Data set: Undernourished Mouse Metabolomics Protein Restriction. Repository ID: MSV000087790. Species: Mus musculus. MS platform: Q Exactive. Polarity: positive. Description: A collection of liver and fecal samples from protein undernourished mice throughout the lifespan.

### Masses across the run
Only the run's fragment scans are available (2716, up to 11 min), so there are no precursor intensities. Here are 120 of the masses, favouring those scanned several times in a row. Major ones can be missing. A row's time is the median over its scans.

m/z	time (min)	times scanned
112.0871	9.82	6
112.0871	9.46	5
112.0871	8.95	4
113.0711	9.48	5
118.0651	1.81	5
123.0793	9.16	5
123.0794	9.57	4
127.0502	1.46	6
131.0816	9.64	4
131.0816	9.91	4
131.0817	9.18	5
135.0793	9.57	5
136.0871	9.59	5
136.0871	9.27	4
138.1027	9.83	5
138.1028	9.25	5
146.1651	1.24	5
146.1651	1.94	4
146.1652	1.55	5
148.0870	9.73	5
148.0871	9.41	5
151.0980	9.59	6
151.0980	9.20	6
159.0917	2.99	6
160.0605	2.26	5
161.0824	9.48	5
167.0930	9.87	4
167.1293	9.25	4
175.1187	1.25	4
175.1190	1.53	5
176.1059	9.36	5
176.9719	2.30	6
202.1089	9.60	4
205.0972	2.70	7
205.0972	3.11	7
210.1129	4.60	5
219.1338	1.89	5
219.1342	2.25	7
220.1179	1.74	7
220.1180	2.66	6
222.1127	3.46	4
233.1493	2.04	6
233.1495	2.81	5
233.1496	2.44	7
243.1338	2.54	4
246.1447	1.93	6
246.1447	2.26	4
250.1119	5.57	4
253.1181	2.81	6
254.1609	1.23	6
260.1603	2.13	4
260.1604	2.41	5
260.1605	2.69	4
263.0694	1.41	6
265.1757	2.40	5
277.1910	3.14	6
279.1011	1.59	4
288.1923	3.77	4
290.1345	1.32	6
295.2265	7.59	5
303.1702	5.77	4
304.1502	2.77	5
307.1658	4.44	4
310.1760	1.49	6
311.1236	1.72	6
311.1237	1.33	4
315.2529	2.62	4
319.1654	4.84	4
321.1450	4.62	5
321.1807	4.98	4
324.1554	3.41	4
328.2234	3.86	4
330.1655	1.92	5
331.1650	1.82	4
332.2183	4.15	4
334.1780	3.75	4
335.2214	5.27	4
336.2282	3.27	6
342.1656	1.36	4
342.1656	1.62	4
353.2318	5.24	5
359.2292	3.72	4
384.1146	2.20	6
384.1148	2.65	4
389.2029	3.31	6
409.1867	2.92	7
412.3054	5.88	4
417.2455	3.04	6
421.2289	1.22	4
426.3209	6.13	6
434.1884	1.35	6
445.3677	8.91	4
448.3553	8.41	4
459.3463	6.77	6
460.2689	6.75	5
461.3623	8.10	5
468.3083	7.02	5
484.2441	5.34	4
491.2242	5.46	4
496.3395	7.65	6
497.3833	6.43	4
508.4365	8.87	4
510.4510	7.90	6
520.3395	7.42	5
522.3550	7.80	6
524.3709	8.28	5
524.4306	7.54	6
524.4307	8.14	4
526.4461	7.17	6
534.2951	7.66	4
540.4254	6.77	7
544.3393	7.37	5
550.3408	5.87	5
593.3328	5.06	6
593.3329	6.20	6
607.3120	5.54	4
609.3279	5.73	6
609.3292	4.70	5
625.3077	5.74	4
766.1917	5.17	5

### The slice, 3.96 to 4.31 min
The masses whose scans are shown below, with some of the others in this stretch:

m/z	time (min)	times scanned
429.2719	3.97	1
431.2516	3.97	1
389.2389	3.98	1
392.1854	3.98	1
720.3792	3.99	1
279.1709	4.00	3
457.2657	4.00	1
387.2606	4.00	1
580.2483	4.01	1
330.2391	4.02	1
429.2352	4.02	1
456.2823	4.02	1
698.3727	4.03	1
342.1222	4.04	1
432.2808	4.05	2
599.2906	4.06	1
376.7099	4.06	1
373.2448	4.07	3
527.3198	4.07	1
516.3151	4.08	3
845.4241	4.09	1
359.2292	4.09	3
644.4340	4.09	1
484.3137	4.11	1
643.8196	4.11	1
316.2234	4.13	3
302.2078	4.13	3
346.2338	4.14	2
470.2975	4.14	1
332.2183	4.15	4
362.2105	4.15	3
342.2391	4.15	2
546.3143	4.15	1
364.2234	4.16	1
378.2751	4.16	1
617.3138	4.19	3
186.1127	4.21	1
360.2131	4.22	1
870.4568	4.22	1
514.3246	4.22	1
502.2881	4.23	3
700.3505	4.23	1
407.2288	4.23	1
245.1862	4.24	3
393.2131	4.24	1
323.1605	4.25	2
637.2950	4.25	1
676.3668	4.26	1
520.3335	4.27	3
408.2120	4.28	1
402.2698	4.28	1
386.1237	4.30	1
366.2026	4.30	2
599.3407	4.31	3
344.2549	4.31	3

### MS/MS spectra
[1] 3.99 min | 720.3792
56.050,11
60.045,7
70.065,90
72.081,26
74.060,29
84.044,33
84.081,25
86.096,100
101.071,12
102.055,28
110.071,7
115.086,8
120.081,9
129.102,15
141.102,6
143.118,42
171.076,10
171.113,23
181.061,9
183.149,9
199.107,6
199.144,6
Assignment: Fragments with one fitting formula: 171.113 C8H15N2O2+, 171.076 C7H11N2O3+, 143.118 C7H15N2O+, 141.102 C7H13N2O+, 129.102 C6H13N2O+, 120.081 C8H10N+, 115.086 C5H11N2O+, 110.071 C5H8N3+, 102.055 C4H8NO2+, 101.071 C4H9N2O+, 86.096 C5H12N+, 84.081 C5H10N+, 84.044 C4H6NO+, 74.060 C3H8NO+, 72.081 C4H10N+, 70.065 C4H8N+, 60.045 C2H6NO+, 56.050 C3H6N+. Often a marker: 86.096 (leucine or isoleucine immonium), 84.081 (lysine or pipecolate immonium), 84.044 (glutamate or glutamine fragment); isomers are possible.

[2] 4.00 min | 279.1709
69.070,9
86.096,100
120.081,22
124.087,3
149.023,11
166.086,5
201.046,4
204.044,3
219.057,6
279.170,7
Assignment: Likely formula C15H22N2O3 ([M+H]+, ion C15H23N2O3+). Likely class: Carboxylic acids and derivatives.
Possible structures for C15H22N2O3 [M+H]+ (probability): H-Ile-Phe, CCC(C)C(N)C(=O)NC(Cc1ccccc1)C(=O)O: 17% | H-Leu-Phe-OH, CC(C)CC(N)C(=O)NC(Cc1ccccc1)C(=O)O: 6% | none of these: 77%
Fragment ions: 69.070 = C5H9+ | 86.096 = C5H12N+ (C10H11NO3 lost) | 120.081 = C8H10N+ (C7H13NO3 lost) | 149.023 = C8H5O3+ (C7H18N2 lost) | 166.086 = C9H12NO2+ (C6H11NO lost) | 279.170 = C15H23N2O3+ (precursor)

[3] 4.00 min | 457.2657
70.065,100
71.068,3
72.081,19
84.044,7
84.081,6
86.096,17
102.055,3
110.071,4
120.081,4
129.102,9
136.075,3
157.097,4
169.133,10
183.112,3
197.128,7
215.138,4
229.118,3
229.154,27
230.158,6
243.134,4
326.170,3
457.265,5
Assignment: Ion formula C21H37N4O7+; adduct and structure open.
Fragment ions: 70.065 = C4H8N+ | 72.081 = C4H10N+ | 84.044 = C4H6NO+ | 84.081 = C5H10N+ | 86.096 = C5H12N+ | 110.071 = C5H8N3+ | 129.102 = C6H13N2O+ | 157.097 = C7H13N2O2+ | 169.133 = C9H17N2O+ | 197.128 = C10H17N2O2+ | 229.154 = C11H21N2O3+ | 457.265 = C21H37N4O7+ (precursor)

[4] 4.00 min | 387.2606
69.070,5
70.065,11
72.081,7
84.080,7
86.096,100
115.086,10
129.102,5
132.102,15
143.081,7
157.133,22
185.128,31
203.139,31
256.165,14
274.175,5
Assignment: Likely formula C18H34N4O5 ([M+H]+, ion C18H35N4O5+). Likely class: Polypeptides.
Possible structures for C18H34N4O5 [M+H]+ (probability): CCC(C)C(N)C(=O)NC(C)C(=O)NC(C)C(=O)NC(C(=O)O)C(C)CC: 5% | CC(C)CC(N)C(=O)NC(C)C(=O)NC(C)C(=O)NC(CC(C)C)C(=O)O (in silico): 4% | CC(C)CC(NC(=O)C(C)NC(=O)C(CC(C)C)NC(=O)C(C)N)C(=O)O: 4% | none of these: 87%
Fragment ions: 69.070 = C5H9+ | 70.065 = C4H8N+ | 72.081 = C4H10N+ | 84.080 = C5H10N+ | 86.096 = C5H12N+ | 115.086 = C5H11N2O+ | 129.102 = C6H13N2O+ | 132.102 = C6H14NO2+ | 143.081 = C6H11N2O2+ | 157.133 = C8H17N2O+ | 185.128 = C9H17N2O2+ | 203.139 = C9H19N2O3+ (C9H16N2O2 lost) | 256.165 = C12H22N3O3+ (C6H13NO2 lost) | 274.175 = C12H24N3O4+ (C6H11NO lost)

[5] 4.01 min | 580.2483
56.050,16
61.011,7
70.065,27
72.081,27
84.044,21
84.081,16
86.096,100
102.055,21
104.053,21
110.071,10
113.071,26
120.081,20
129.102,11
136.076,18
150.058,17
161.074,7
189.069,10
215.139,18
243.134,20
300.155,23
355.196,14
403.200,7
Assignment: Fragments with one fitting formula: 136.076 C8H10NO+, 129.102 C6H13N2O+, 120.081 C8H10N+, 113.071 C5H9N2O+, 110.071 C5H8N3+, 102.055 C4H8NO2+, 86.096 C5H12N+, 84.081 C5H10N+, 84.044 C4H6NO+, 72.081 C4H10N+, 70.065 C4H8N+, 56.050 C3H6N+. Often a marker: 136.076 (tyrosine immonium), 120.081 (phenylalanine immonium), 86.096 (leucine or isoleucine immonium); isomers are possible.

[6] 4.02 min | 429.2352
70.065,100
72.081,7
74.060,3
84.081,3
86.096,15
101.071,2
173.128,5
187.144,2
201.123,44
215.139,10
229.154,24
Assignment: Fragments with one fitting formula: 173.128 C8H17N2O2+, 86.096 C5H12N+, 72.081 C4H10N+, 70.065 C4H8N+. Often a marker: 70.065 (proline immonium); isomers are possible.

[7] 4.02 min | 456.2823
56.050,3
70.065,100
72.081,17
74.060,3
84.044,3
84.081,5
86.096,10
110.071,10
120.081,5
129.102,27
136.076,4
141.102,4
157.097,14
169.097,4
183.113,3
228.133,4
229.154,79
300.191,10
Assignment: Likely formula C21H37N5O6 ([M+H]+, ion C21H38N5O6+). Likely class: Polypeptides.
Fragment ions: 70.065 = C4H8N+ | 72.081 = C4H10N+ | 84.081 = C5H10N+ | 86.096 = C5H12N+ | 110.071 = C5H8N3+ | 120.081 = C8H10N+ | 129.102 = C6H13N2O+ | 141.102 = C7H13N2O+ | 157.097 = C7H13N2O2+ | 169.097 = C8H13N2O2+ | 228.133 = C10H18N3O3+ | 229.154 = C11H21N2O3+ | 300.191 = C14H26N3O4+ (C7H12N2O2 lost)

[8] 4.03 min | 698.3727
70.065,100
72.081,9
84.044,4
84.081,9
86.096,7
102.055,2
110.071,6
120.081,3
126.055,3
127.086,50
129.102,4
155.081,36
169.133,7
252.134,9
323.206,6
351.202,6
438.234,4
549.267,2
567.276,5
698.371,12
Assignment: Likely formula C31H51N7O11 ([M+H]+, ion C31H52N7O11+). Likely class: Polypeptides.
Possible structures for C31H51N7O11 [M+H]+ (probability): CCC(C)C(NC(=O)C(CCC(=O)O)NC(=O)C(CO)NC(=O)C(NC(=O)C1CCCN1C(=O)C1CCCN1C(=O)CN)C(C)C)C(=O)O (in silico): 7% | CC(C)CC(NC(=O)C(CCC(=O)O)NC(=O)C(CO)NC(=O)C(NC(=O)C1CCCN1C(=O)C1CCCN1C(=O)CN)C(C)C)C(=O)O (in silico): 6% | none of these: 87%
Fragment ions: 70.065 = C4H8N+ | 72.081 = C4H10N+ | 84.081 = C5H10N+ | 86.096 = C5H12N+ | 110.071 = C5H8N3+ | 127.086 = C6H11N2O+ | 129.102 = C6H13N2O+ | 155.081 = C7H11N2O2+ | 169.133 = C9H17N2O+ | 252.134 = C12H18N3O3+ | 567.276 = C25H39N6O9+ (C6H13NO2 lost) | 698.371 = C31H52N7O11+ (precursor)

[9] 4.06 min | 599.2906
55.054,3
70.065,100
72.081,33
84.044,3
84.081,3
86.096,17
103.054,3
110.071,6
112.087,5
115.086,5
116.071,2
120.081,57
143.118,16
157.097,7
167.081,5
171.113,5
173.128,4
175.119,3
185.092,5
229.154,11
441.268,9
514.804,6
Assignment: Fragments with one fitting formula: 157.097 C7H13N2O2+, 143.118 C7H15N2O+, 120.081 C8H10N+, 110.071 C5H8N3+, 86.096 C5H12N+, 72.081 C4H10N+, 70.065 C4H8N+. Often a marker: 120.081 (phenylalanine immonium), 86.096 (leucine or isoleucine immonium), 70.065 (proline immonium); isomers are possible.

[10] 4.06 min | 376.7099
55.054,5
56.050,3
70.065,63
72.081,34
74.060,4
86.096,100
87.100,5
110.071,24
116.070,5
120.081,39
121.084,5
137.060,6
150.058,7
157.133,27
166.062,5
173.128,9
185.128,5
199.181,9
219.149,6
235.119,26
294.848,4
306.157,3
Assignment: Fragments with one fitting formula: 173.128 C8H17N2O2+, 157.133 C8H17N2O+, 120.081 C8H10N+, 110.071 C5H8N3+, 86.096 C5H12N+, 72.081 C4H10N+, 70.065 C4H8N+. Often a marker: 120.081 (phenylalanine immonium), 110.071 (histidine immonium), 86.096 (leucine or isoleucine immonium); isomers are possible.

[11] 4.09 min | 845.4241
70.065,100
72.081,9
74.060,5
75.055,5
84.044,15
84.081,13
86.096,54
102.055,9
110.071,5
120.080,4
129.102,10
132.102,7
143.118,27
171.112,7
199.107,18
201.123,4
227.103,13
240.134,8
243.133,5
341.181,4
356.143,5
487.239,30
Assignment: Fragments with one fitting formula: 171.112 C8H15N2O2+, 143.118 C7H15N2O+, 132.102 C6H14NO2+, 110.071 C5H8N3+, 102.055 C4H8NO2+, 86.096 C5H12N+, 84.081 C5H10N+, 84.044 C4H6NO+, 75.055 C2H7N2O+, 72.081 C4H10N+, 70.065 C4H8N+. Often a marker: 86.096 (leucine or isoleucine immonium), 84.044 (glutamate or glutamine fragment), 70.065 (proline immonium); isomers are possible.

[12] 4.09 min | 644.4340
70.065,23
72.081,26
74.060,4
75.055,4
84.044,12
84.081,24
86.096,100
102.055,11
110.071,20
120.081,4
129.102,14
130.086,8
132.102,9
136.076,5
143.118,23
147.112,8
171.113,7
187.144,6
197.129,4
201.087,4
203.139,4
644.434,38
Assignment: Ion formula C30H58N7O8+; adduct and structure open. Likely class: Carboxylic acids and derivatives.
Fragment ions: 70.065 = C4H8N+ | 72.081 = C4H10N+ | 74.060 = C3H8NO+ | 75.055 = C2H7N2O+ | 84.044 = C4H6NO+ | 84.081 = C5H10N+ | 86.096 = C5H12N+ | 102.055 = C4H8NO2+ | 110.071 = C5H8N3+ | 120.081 = C8H10N+ | 129.102 = C6H13N2O+ | 130.086 = C6H12NO2+ | 132.102 = C6H14NO2+ | 136.076 = C8H10NO+ | 143.118 = C7H15N2O+ | 147.112 = C6H15N2O2+ | 171.113 = C8H15N2O2+ | 187.144 = C9H19N2O2+ | 644.434 = C30H58N7O8+ (precursor)

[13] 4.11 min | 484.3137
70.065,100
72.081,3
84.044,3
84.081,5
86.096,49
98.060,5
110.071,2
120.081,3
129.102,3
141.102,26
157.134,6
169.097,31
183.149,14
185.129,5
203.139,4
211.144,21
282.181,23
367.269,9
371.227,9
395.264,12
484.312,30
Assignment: Likely formula C23H41N5O6 ([M+H]+, ion C23H42N5O6+). Likely class: Polypeptides.
Possible structures for C23H41N5O6 [M+H]+ (probability): CCC(C)C(N)C(=O)N1CCCC1C(=O)NC(C)C(=O)NC(C(=O)NC(C)C(=O)O)C(C)CC (in silico): 9% | CCC(C)C(NC(=O)C(C)NC(=O)C1CCCN1C(=O)C(N)CC(C)C)C(=O)NC(C)C(=O)O (in silico): 3% | none of these: 88%
Fragment ions: 70.065 = C4H8N+ | 84.081 = C5H10N+ | 86.096 = C5H12N+ | 98.060 = C5H8NO+ | 141.102 = C7H13N2O+ | 157.134 = C8H17N2O+ | 169.097 = C8H13N2O2+ | 183.149 = C10H19N2O+ | 185.129 = C9H17N2O2+ | 211.144 = C11H19N2O2+ | 282.181 = C14H24N3O3+ | 367.269 = C19H35N4O3+ (C4H7NO3 lost) | 371.227 = C17H31N4O5+ (C6H11NO lost) | 395.264 = C20H35N4O4+ (C3H7NO2 lost) | 484.312 = C23H42N5O6+ (precursor)

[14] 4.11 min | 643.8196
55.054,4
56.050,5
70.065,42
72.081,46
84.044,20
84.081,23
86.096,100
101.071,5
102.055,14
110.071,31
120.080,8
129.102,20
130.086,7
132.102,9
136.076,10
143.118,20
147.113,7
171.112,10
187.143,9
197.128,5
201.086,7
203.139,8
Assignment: Fragments with one fitting formula: 147.113 C6H15N2O2+, 143.118 C7H15N2O+, 136.076 C8H10NO+, 132.102 C6H14NO2+, 130.086 C6H12NO2+, 129.102 C6H13N2O+, 120.080 C8H10N+, 110.071 C5H8N3+, 102.055 C4H8NO2+, 86.096 C5H12N+, 84.081 C5H10N+, 84.044 C4H6NO+, 72.081 C4H10N+, 70.065 C4H8N+. Often a marker: 110.071 (histidine immonium), 86.096 (leucine or isoleucine immonium), 84.081 (lysine or pipecolate immonium); isomers are possible.

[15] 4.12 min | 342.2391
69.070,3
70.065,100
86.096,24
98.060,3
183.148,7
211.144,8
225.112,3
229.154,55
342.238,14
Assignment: Level 2: diprotin A | C17H31N3O4 | [M+H]+ | C1CC(C(=O)NC(C(=O)O)C(C)CC)N(C(=O)C(N)C(C)CC)C1 No standard was run, so an isomer is possible. Belongs to Organic acids and derivatives / Carboxylic acids and derivatives.
Fragment ions: 69.070 = C5H9+ | 70.065 = C4H8N+ | 86.096 = C5H12N+ | 98.060 = C5H8NO+ | 183.148 = C10H19N2O+ (C7H13NO3 lost) | 211.144 = C11H19N2O2+ (C6H13NO2 lost) | 229.154 = C11H21N2O3+ (C6H11NO lost) | 342.238 = C17H32N3O4+ (precursor)

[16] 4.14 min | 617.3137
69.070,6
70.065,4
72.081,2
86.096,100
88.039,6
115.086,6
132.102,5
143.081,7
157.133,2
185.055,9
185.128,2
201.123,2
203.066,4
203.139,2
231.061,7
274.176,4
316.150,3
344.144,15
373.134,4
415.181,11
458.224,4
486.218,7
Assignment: Likely formula C26H44N6O11 ([M+H]+, ion C26H45N6O11+).
Fragment ions: 69.070 = C5H9+ | 70.065 = C4H8N+ | 86.096 = C5H12N+ | 88.039 = C3H6NO2+ | 115.086 = C5H11N2O+ | 132.102 = C6H14NO2+ | 143.081 = C6H11N2O2+ | 185.055 = C7H9N2O4+ | 231.061 = C8H11N2O6+ | 344.144 = C14H22N3O7+ | 415.181 = C17H27N4O8+ | 486.218 = C20H32N5O9+ (C6H13NO2 lost)

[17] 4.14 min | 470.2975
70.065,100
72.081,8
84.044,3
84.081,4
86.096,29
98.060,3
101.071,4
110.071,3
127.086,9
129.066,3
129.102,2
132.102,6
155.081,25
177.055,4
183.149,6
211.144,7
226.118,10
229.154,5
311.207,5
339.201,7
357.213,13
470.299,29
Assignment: Likely formula C22H39N5O6 ([M+H]+, ion C22H40N5O6+).
Fragment ions: 70.065 = C4H8N+ | 72.081 = C4H10N+ | 84.081 = C5H10N+ | 86.096 = C5H12N+ | 127.086 = C6H11N2O+ | 132.102 = C6H14NO2+ | 155.081 = C7H11N2O2+ | 183.149 = C10H19N2O+ | 211.144 = C11H19N2O2+ | 226.118 = C10H16N3O3+ | 229.154 = C11H21N2O3+ | 311.207 = C15H27N4O3+ (C7H13NO3 lost) | 339.201 = C16H27N4O4+ (C6H13NO2 lost) | 357.213 = C16H29N4O5+ (C6H11NO lost) | 470.299 = C22H40N5O6+ (precursor)

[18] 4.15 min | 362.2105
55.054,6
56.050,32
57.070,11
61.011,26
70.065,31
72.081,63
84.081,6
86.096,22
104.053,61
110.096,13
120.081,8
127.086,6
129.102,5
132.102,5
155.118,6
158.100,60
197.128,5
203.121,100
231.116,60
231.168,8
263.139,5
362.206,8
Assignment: Likely formula C16H31N3O4S ([M+H]+, ion C16H32N3O4S+).
Fragment ions: 55.054 = C4H7+ | 56.050 = C3H6N+ | 57.070 = C4H9+ | 61.011 = C2H5S+ | 70.065 = C4H8N+ | 72.081 = C4H10N+ | 84.081 = C5H10N+ | 86.096 = C5H12N+ | 104.053 = C4H10NS+ | 110.096 = C7H12N+ | 120.081 = C8H10N+ | 127.086 = C6H11N2O+ | 129.102 = C6H13N2O+ | 132.102 = C6H14NO2+ | 155.118 = C8H15N2O+ | 158.100 = C8H16NS+ | 197.128 = C10H17N2O2+ (C6H15NO2S lost) | 203.121 = C9H19N2OS+ (C7H13NO3 lost) | 231.116 = C10H19N2O2S+ (C6H13NO2 lost)

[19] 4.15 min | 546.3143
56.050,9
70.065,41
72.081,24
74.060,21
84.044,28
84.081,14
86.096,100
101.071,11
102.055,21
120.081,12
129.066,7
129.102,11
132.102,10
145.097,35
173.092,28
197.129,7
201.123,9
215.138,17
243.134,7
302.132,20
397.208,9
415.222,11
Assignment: Likely formula C24H43N5O9 ([M+H]+, ion C24H44N5O9+). Likely class: Carboxylic acids and derivatives.
Fragment ions: 56.050 = C3H6N+ | 70.065 = C4H8N+ | 72.081 = C4H10N+ | 74.060 = C3H8NO+ | 84.044 = C4H6NO+ | 84.081 = C5H10N+ | 86.096 = C5H12N+ | 101.071 = C4H9N2O+ | 102.055 = C4H8NO2+ | 120.081 = C8H10N+ | 129.066 = C5H9N2O2+ | 129.102 = C6H13N2O+ | 132.102 = C6H14NO2+ | 145.097 = C6H13N2O2+ | 173.092 = C7H13N2O3+ | 197.129 = C10H17N2O2+ | 201.123 = C9H17N2O3+ | 215.138 = C10H19N2O3+ | 243.134 = C11H19N2O4+ | 397.208 = C18H29N4O6+ (C6H15NO3 lost) | 415.222 = C23H31N2O5+

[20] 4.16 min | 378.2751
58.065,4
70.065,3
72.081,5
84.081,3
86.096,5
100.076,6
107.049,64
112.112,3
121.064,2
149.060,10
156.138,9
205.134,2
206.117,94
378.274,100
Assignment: Likely formula C21H35N3O3 ([M+H]+, ion C21H36N3O3+). Likely class: Phenols.
Possible structures for C21H35N3O3 [M+H]+ (probability): CCCCC(=O)NCCCCNCCCNC(=O)CCc1ccc(O)cc1 (in silico): 14% | none of these: 86%
Fragment ions: 72.081 = C4H10N+ | 86.096 = C5H12N+ | 100.076 = C5H10NO+ | 107.049 = C7H7O+ | 149.060 = C9H9O2+ | 156.138 = C9H18NO+ | 206.117 = C12H16NO2+ (C9H20N2O lost) | 378.274 = C21H36N3O3+ (precursor)

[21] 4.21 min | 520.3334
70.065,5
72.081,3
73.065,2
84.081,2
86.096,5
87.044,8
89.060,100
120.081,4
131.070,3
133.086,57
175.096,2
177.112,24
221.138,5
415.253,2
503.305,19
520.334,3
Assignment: Ion formula C22H50NO12+; adduct and structure open. Likely class: Organooxygen compounds.
Fragment ions: 87.044 = C4H7O2+ | 89.060 = C4H9O2+ | 133.086 = C6H13O3+ | 177.112 = C8H17O4+ | 221.138 = C10H21O5+ | 503.305 = C22H47O12+ (NH3 lost) | 520.334 = C22H50NO12+ (precursor)

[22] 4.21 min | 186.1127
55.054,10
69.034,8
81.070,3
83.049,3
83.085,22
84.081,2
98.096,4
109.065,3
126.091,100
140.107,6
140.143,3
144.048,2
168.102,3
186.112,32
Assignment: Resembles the [M+H]+ spectrum of Levetiracetam acid (CCC(C(=O)O)N1CCCC1=O, m/z 172.0968); the precursor differs by +CH2. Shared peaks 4, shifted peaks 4. Likely C9H15NO3, observed as [M+H]+. Likely change: one more CH2 (methylated form or homolog). The scaffold is a hypothesis.
Fragment ions: 55.054 = C4H7+ (C5H9NO3 lost) | 69.034 = C4H5O+ (C5H11NO2 lost) | 83.049 = C5H7O+ (C4H9NO2 lost) | 83.085 = C6H11+ (C3H5NO3 lost) | 84.081 = C5H10N+ (C4H6O3 lost) | 98.096 = C6H12N+ (C3H4O3 lost) | 126.091 = C7H12NO+ (C2H4O2 lost) | 140.107 = C8H14NO+ (CH2O2 lost) | 168.102 = C9H14NO2+ (H2O lost) | 186.112 = C9H16NO3+ (precursor)

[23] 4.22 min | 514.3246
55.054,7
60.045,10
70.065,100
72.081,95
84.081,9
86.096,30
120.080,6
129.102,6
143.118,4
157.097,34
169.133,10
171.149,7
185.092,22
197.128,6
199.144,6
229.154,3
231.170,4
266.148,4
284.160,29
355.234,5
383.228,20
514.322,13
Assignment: Likely formula C24H43N5O7 ([M+H]+, ion C24H44N5O7+). Likely class: Polypeptides.
Possible structures for C24H43N5O7 [M+H]+ (probability): CC(C)CC(NC(=O)C(NC(=O)C(NC(=O)C1CCCN1C(=O)C(N)CO)C(C)C)C(C)C)C(=O)O (in silico): 8% | CCC(C)C(NC(=O)C(NC(=O)C(NC(=O)C1CCCN1C(=O)C(N)CO)C(C)C)C(C)C)C(=O)O (in silico): 3% | none of these: 89%
Fragment ions: 55.054 = C4H7+ | 60.045 = C2H6NO+ | 70.065 = C4H8N+ | 72.081 = C4H10N+ | 84.081 = C5H10N+ | 86.096 = C5H12N+ | 120.080 = C8H10N+ | 129.102 = C6H13N2O+ | 143.118 = C7H15N2O+ | 157.097 = C7H13N2O2+ | 169.133 = C9H17N2O+ | 171.149 = C9H19N2O+ | 185.092 = C8H13N2O3+ | 197.128 = C10H17N2O2+ | 199.144 = C10H19N2O2+ | 284.160 = C13H22N3O4+ | 355.234 = C17H31N4O4+ (C7H13NO3 lost) | 383.228 = C18H31N4O5+ (C6H13NO2 lost) | 514.322 = C24H44N5O7+ (precursor)

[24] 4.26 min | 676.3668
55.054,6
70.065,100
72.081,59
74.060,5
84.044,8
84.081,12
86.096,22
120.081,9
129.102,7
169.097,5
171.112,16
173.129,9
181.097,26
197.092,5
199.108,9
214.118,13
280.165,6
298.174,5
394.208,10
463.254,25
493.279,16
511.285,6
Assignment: Likely formula C32H49N7O9 ([M+H]+, ion C32H50N7O9+). Likely class: Carboxylic acids and derivatives.
Fragment ions: 55.054 = C4H7+ | 70.065 = C4H8N+ | 72.081 = C4H10N+ | 74.060 = C3H8NO+ | 84.044 = C4H6NO+ | 84.081 = C5H10N+ | 86.096 = C5H12N+ | 120.081 = C8H10N+ | 129.102 = C6H13N2O+ | 169.097 = C8H13N2O2+ | 171.112 = C8H15N2O2+ | 173.129 = C8H17N2O2+ | 181.097 = C9H13N2O2+ | 197.092 = C9H13N2O3+ | 199.108 = C9H15N2O3+ | 214.118 = C9H16N3O3+ | 280.165 = C14H22N3O3+ | 463.254 = C23H35N4O6+ | 511.285 = C23H39N6O7+ (C9H11NO2 lost)

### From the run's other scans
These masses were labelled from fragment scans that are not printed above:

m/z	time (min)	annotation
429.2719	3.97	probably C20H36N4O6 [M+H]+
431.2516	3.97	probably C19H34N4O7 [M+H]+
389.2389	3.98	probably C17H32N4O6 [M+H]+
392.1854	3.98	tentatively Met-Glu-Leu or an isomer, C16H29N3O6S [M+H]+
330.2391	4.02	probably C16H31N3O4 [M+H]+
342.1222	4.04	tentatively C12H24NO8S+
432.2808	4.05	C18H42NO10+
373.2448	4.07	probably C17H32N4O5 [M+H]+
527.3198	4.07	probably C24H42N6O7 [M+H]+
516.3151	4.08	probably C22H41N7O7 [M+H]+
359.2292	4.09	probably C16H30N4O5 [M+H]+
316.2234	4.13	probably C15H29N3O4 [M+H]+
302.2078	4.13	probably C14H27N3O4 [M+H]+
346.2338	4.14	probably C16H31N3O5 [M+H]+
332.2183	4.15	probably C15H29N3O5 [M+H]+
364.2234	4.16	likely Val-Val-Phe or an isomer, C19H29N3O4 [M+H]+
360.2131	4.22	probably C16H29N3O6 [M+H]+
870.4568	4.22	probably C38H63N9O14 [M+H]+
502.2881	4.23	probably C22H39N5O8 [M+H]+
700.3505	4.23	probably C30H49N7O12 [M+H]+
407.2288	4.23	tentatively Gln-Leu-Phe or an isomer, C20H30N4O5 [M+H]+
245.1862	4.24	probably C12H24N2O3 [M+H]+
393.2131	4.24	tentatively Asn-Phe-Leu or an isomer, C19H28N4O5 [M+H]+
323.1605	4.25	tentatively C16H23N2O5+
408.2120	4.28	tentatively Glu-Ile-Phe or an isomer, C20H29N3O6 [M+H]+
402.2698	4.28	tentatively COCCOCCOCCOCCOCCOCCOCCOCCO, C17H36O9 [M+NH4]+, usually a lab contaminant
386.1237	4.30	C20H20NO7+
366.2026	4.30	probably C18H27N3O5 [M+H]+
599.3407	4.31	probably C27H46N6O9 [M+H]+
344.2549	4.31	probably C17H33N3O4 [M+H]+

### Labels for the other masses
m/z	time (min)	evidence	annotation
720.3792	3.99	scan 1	unknown
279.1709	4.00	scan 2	probably C15H22N2O3 [M+H]+
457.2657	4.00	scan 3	C21H37N4O7+
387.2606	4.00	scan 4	probably C18H34N4O5 [M+H]+
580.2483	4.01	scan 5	unknown
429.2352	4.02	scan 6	unknown
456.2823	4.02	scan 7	probably C21H37N5O6 [M+H]+
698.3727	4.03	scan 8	probably C31H51N7O11 [M+H]+
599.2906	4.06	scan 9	unknown
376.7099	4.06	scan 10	unknown
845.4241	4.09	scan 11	unknown
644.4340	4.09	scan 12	C30H58N7O8+
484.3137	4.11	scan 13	probably C23H41N5O6 [M+H]+
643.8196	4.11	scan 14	unknown
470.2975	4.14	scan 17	probably C22H39N5O6 [M+H]+
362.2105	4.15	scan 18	probably C16H31N3O4S [M+H]+
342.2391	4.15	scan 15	putatively diprotin A or an isomer, C17H31N3O4 [M+H]+
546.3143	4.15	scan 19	probably C24H43N5O9 [M+H]+
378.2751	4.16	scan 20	probably C21H35N3O3 [M+H]+
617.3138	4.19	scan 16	probably C26H44N6O11 [M+H]+
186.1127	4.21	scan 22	probably C9H15NO3 [M+H]+
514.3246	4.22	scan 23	probably C24H43N5O7 [M+H]+
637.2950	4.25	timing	probably [M+K]+ of the molecule that gives 599.3407 (C27H46N6O9)
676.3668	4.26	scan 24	probably C32H49N7O9 [M+H]+
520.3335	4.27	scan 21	C22H50NO12+

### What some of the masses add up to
- At 4.31 min, 2 masses probably come from one molecule, C27H46N6O9: 599.3407 [M+H]+ and 637.2950 [M+K]+.